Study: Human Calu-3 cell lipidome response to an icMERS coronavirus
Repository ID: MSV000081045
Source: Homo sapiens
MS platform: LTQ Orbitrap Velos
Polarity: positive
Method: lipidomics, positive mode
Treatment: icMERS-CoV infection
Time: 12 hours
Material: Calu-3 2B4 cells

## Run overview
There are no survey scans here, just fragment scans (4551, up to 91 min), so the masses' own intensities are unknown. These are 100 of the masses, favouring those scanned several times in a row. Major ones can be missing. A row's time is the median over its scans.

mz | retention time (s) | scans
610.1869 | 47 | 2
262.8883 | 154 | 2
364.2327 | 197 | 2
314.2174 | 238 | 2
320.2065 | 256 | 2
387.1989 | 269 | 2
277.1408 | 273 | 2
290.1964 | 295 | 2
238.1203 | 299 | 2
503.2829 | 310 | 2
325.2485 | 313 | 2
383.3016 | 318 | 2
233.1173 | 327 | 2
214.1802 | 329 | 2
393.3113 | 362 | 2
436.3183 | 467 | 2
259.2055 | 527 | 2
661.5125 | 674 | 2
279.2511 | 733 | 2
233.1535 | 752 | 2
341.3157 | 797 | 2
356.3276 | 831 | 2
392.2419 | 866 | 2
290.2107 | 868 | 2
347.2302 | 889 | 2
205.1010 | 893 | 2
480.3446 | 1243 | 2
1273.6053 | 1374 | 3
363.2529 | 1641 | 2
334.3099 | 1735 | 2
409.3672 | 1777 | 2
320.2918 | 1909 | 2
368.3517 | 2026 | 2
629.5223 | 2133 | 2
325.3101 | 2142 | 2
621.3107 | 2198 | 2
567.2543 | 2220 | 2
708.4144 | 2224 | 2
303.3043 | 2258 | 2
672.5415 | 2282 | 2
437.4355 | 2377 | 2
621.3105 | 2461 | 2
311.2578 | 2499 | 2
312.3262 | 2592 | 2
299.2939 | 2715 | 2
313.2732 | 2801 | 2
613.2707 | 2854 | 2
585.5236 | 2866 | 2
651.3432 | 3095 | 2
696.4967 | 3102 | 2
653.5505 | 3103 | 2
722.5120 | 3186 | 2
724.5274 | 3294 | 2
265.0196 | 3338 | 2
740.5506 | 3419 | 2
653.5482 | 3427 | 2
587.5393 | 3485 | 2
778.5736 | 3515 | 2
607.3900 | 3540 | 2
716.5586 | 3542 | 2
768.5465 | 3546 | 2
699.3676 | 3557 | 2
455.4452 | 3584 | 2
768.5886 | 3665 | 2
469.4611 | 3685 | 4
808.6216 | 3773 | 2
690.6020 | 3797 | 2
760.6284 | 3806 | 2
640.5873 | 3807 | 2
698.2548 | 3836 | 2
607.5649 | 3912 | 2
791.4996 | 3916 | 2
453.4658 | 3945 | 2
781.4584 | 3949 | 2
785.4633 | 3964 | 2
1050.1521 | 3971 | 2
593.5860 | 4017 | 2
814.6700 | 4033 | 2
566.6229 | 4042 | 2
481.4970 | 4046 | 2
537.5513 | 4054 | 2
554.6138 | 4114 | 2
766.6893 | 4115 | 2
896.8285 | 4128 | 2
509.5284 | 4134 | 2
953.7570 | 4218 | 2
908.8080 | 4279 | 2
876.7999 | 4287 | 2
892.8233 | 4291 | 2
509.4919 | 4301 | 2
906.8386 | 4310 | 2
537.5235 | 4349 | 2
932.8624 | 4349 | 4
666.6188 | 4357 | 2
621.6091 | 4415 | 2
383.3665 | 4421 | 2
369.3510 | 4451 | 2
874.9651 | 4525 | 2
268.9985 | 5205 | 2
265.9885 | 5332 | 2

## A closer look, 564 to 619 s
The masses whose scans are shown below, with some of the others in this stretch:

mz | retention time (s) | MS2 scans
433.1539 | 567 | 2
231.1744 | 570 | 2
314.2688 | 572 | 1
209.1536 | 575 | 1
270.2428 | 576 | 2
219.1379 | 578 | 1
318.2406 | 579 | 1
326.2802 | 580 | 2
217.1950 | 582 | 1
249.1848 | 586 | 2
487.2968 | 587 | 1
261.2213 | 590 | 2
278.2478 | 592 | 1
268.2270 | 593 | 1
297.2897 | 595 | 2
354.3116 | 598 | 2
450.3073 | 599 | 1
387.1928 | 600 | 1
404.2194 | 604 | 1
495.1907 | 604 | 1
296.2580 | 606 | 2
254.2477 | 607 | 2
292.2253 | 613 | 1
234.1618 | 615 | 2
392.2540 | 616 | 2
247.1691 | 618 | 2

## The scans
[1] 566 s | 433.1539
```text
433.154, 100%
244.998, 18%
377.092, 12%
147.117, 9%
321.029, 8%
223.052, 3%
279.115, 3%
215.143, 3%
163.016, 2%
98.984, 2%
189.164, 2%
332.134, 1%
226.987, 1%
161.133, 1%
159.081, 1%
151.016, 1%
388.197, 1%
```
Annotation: Precursor loses C4H8 to 377.092. By mass alone: 161.133 C12H17+, 147.117 C11H15+. Candidate ion formulas, none certain: C19H31O7P2+ 0.42; C24H27NaO4P+ 0.09. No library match.

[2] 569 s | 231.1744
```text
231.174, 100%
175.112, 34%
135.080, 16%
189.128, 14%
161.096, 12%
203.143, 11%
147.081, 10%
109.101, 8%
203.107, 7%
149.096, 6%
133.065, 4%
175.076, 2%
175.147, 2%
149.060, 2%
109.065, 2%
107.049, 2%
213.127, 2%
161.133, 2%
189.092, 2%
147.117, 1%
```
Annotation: Ion formula C16H23O+; adduct and structure open.
Fragment ions: 107.049 = C7H7O+; 109.065 = C7H9O+; 109.101 = C8H13+; 133.065 = C9H9O+ (C7H14 lost); 135.080 = C9H11O+ (C7H12 lost); 147.081 = C10H11O+ (C6H12 lost); 147.117 = C11H15+ (C5H8O lost); 149.096 = C10H13O+ (C6H10 lost); 161.096 = C11H13O+ (C5H10 lost); 161.133 = C12H17+ (C4H6O lost); 175.112 = C12H15O+ (C4H8 lost); 189.128 = C13H17O+ (C3H6 lost); 203.143 = C14H19O+ (C2H4 lost); 231.174 = precursor

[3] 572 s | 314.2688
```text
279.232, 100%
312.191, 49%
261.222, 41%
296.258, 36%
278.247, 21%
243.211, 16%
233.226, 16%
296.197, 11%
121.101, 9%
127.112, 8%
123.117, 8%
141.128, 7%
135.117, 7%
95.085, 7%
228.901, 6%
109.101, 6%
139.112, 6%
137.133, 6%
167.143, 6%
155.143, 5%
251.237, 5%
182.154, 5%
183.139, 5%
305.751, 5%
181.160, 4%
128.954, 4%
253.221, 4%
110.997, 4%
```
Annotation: Ion formula C18H36NO3+; adduct and structure open.
Fragment ions: 95.085 = C7H11+; 109.101 = C8H13+; 121.101 = C9H13+; 123.117 = C9H15+; 127.112 = C8H15O+; 135.117 = C10H15+; 137.133 = C10H17+; 139.112 = C9H15O+; 141.128 = C9H17O+; 155.143 = C10H19O+; 167.143 = C11H19O+; 181.160 = C12H21O+; 182.154 = C11H20NO+; 233.226 = C17H29+; 243.211 = C18H27+; 251.237 = C17H31O+ (CH5NO2 lost); 261.222 = C18H29O+ (2 H2O + NH3 lost); 278.247 = C18H32NO+ (2 H2O lost); 279.232 = C18H31O2+ (H2O + NH3 lost); 296.258 = C18H34NO2+ (H2O lost)

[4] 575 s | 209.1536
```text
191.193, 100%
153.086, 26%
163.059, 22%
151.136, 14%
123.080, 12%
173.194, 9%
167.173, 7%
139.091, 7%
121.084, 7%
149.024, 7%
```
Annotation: Ion formula C13H21O2+; adduct and structure open. This scan alone may not settle the call. Some main peaks are unassigned, so the spectrum may be mixed.

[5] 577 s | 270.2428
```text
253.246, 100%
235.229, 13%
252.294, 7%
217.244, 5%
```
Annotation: Tentative composition C16H32NO2+. This scan alone may not settle the call. Some main peaks are unassigned, so the spectrum may be mixed.

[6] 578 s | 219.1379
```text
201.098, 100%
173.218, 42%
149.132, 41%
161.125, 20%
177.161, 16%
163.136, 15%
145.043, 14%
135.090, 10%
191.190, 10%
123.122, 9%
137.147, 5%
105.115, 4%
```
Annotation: Tentative composition C14H19O2+. This scan alone may not settle the call. Some main peaks are unassigned, so the spectrum may be mixed.

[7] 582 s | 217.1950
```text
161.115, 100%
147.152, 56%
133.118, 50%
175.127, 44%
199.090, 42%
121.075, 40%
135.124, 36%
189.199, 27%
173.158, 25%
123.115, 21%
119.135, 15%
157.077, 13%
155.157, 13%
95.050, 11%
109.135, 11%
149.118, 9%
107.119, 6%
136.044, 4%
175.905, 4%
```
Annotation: Ion formula C16H25+; adduct and structure open. This scan alone may not settle the call. Some main peaks are unassigned, so the spectrum may be mixed.

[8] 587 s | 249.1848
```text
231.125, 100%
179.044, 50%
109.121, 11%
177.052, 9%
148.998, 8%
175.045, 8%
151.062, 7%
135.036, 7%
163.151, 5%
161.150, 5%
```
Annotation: Ion formula C16H25O2+; adduct and structure open. This scan alone may not settle the call. Some main peaks are unassigned, so the spectrum may be mixed.

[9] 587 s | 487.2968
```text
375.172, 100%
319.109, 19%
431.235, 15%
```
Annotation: Tentatively CC(C)(C)c1cc2c(c(C(C)(C)C)c1)OP(=O)(O)Oc1c(cc(C(C)(C)C)cc1C(C)(C)C)C2 (C29H43O4P, [M+H]+). Class: Organic phosphoric acids and derivatives.
Candidates for C29H43O4P [M+H]+, with the chance of each: 0.52 CC(C)(C)c1cc2c(c(C(C)(C)C)c1)OP(=O)(O)Oc1c(cc(C(C)(C)C)cc1C(C)(C)C)C2; 0.04 CC(C)(C)c1ccc2c(C(C)(C)C)c1Cc1c(C(C)(C)C)ccc(c1C(C)(C)C)OP(=O)(O)O2; 0.04 COP1(=O)Oc2c(cc(C(C)(C)C)cc2C(C)(C)C)-c2cc(C(C)(C)C)cc(C(C)(C)C)c2O1; 0.04 CC(C)(C)c1cc2c(c(C(C)(C)C)c1)Cc1c(cc(C(C)(C)C)cc1C(C)(C)C)OP(=O)(O)O2; 0.36 not listed
Fragment ions: 319.109 = C17H20O4P+; 375.172 = C21H28O4P+; 431.235 = C25H36O4P+ (C4H8 lost)

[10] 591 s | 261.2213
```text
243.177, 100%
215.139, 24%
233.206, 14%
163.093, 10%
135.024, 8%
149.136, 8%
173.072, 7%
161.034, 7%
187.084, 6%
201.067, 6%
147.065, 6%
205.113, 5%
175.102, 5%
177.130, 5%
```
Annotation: Ion formula C18H29O+; adduct and structure open. This scan alone may not settle the call. Some main peaks are unassigned, so the spectrum may be mixed.

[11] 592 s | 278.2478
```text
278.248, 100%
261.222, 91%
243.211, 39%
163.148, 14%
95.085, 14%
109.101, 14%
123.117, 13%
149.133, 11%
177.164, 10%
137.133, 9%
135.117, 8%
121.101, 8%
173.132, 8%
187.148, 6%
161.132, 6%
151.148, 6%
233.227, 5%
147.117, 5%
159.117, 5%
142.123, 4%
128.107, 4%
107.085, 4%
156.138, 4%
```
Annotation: Ion formula C18H32NO+; adduct and structure open.
Fragment ions: 95.085 = C7H11+; 107.085 = C8H11+; 109.101 = C8H13+; 121.101 = C9H13+; 123.117 = C9H15+; 128.107 = C7H14NO+; 135.117 = C10H15+; 137.133 = C10H17+; 142.123 = C8H16NO+; 147.117 = C11H15+; 149.133 = C11H17+; 151.148 = C11H19+; 156.138 = C9H18NO+; 161.132 = C12H17+; 163.148 = C12H19+; 177.164 = C13H21+; 233.227 = C17H29+ (CH3NO lost); 243.211 = C18H27+ (H2O + NH3 lost); 261.222 = C18H29O+ (NH3 lost); 278.248 = precursor

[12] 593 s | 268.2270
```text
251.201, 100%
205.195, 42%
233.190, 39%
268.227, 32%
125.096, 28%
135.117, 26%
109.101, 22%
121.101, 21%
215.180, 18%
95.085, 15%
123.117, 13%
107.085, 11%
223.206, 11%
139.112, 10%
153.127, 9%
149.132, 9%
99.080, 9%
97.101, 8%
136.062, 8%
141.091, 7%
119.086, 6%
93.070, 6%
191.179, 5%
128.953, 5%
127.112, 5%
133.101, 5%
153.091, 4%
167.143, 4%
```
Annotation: Ion formula C16H30NO2+; adduct and structure open.
Fragment ions: 93.070 = C7H9+; 95.085 = C7H11+; 97.101 = C7H13+; 99.080 = C6H11O+; 107.085 = C8H11+; 109.101 = C8H13+; 119.086 = C9H11+; 121.101 = C9H13+; 123.117 = C9H15+; 125.096 = C8H13O+; 127.112 = C8H15O+; 133.101 = C10H13+; 135.117 = C10H15+; 139.112 = C9H15O+; 141.091 = C8H13O2+; 149.132 = C11H17+; 153.091 = C9H13O2+; 153.127 = C10H17O+; 167.143 = C11H19O+; 191.179 = C14H23+ (C2H7NO2 lost); 205.195 = C15H25+ (CH5NO2 lost); 215.180 = C16H23+ (2 H2O + NH3 lost); 223.206 = C15H27O+ (CH3NO lost); 233.190 = C16H25O+ (H2O + NH3 lost); 251.201 = C16H27O2+ (NH3 lost); 268.227 = precursor

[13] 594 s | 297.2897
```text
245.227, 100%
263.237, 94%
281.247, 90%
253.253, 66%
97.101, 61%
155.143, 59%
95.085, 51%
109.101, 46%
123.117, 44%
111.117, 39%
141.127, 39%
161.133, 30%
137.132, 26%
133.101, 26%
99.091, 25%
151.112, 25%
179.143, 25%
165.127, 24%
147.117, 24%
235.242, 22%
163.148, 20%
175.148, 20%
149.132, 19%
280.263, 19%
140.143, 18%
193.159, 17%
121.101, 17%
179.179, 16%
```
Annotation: Ion C18H37N2O+, likely [M+H]+ of C18H36N2O; structure open. This scan alone may not settle the call.
Fragment ions: 95.085 = C7H11+; 97.101 = C7H13+; 99.091 = C5H11N2+; 109.101 = C8H13+; 111.117 = C8H15+; 121.101 = C9H13+; 123.117 = C9H15+; 133.101 = C10H13+; 137.132 = C10H17+; 140.143 = C9H18N+; 141.127 = C9H17O+; 147.117 = C11H15+; 149.132 = C11H17+; 151.112 = C10H15O+; 155.143 = C10H19O+; 161.133 = C12H17+; 163.148 = C12H19+; 179.179 = C13H23+; 235.242 = C17H31+ (CH6N2O lost); 253.253 = C17H33O+ (CH4N2 lost); 280.263 = C18H34NO+ (NH3 lost)

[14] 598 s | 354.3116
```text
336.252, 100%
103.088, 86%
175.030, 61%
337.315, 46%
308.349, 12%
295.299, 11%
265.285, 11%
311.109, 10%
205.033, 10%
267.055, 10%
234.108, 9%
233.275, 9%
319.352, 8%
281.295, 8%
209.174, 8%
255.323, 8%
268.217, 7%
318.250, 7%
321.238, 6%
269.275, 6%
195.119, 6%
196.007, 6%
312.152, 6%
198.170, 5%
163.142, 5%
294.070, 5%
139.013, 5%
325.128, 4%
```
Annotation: Likely siloxane background ion. This scan alone may not settle the call.

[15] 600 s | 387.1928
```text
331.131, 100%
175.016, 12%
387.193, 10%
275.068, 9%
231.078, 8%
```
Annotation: Precursor loses C4H8 to 331.131. Candidate ion formulas, none certain: C19H32O6P+ 0.58; C24H28NaO3+ 0.09. If C19H32O6P+: fragment formulas: 331.131 C15H24O6P+, 275.068 C11H16O6P+, 231.078 C10H16O4P+, 175.016 C6H8O4P+. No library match.

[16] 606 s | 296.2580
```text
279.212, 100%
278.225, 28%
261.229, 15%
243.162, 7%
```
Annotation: Ion formula C18H34NO2+; adduct and structure open. Another ion of the same compound would help confirm this. Some main peaks are unassigned, so the spectrum may be mixed.

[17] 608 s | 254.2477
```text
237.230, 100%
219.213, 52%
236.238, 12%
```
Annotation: Tentative composition C16H32NO+. This scan alone may not settle the call. Some main peaks are unassigned, so the spectrum may be mixed.

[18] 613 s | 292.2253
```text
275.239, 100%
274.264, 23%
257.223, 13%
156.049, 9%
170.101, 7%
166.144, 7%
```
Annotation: Tentative composition C16H31NNaO2+. Another ion of the same compound would help confirm this. Some main peaks are unassigned, so the spectrum may be mixed.

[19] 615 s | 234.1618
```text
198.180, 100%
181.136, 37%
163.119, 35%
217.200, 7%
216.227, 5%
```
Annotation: Tentative composition C12H25ClNO+. This scan alone may not settle the call. Some main peaks are unassigned, so the spectrum may be mixed.

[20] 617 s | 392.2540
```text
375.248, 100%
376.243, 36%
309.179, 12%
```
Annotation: Ion formula C21H34N3O4+; adduct and structure open. This scan alone may not settle the call. Some main peaks are unassigned, so the spectrum may be mixed.

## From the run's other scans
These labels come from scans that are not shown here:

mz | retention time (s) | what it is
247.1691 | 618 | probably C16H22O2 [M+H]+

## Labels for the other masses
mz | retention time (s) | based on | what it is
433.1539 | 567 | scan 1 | unknown
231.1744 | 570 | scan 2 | C16H23O+
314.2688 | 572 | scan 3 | C18H36NO3+
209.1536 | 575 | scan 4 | probably C13H21O2+ (the spectrum may be mixed)
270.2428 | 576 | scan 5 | tentatively C16H32NO2+ (the spectrum may be mixed)
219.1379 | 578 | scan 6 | tentatively C14H19O2+ (the spectrum may be mixed)
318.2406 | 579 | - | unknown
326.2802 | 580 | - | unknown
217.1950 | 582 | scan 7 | probably C16H25+ (the spectrum may be mixed)
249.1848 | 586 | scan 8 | probably C16H25O2+ (the spectrum may be mixed)
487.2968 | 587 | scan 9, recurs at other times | tentatively CC(C)(C)c1cc2c(c(C(C)(C)C)c1)OP(=O)(O)Oc1c(cc(C(C)(C)C)cc1C(C)(C)C)C2, C29H43O4P [M+H]+, usually a lab contaminant (perhaps background, or a peak's tail)
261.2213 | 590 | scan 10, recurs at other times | probably C18H29O+ (the spectrum may be mixed) (perhaps background, or a peak's tail)
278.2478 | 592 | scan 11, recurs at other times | C18H32NO+ (perhaps background, or a peak's tail)
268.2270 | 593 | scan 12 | C16H30NO2+
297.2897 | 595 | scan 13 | probably C18H36N2O [M+H]+
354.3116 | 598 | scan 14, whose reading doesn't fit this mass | unknown
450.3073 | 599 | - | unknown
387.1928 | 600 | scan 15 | unknown
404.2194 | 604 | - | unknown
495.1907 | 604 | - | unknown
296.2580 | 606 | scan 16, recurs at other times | probably C18H34NO2+ (the spectrum may be mixed) (perhaps background, or a peak's tail)
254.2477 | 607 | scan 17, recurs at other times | tentatively C16H32NO+ (the spectrum may be mixed) (perhaps background, or a peak's tail)
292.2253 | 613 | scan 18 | tentatively C16H31NNaO2+ (the spectrum may be mixed)
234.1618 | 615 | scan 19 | tentatively C12H25ClNO+ (the spectrum may be mixed)
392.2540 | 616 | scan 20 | probably C21H34N3O4+ (the spectrum may be mixed)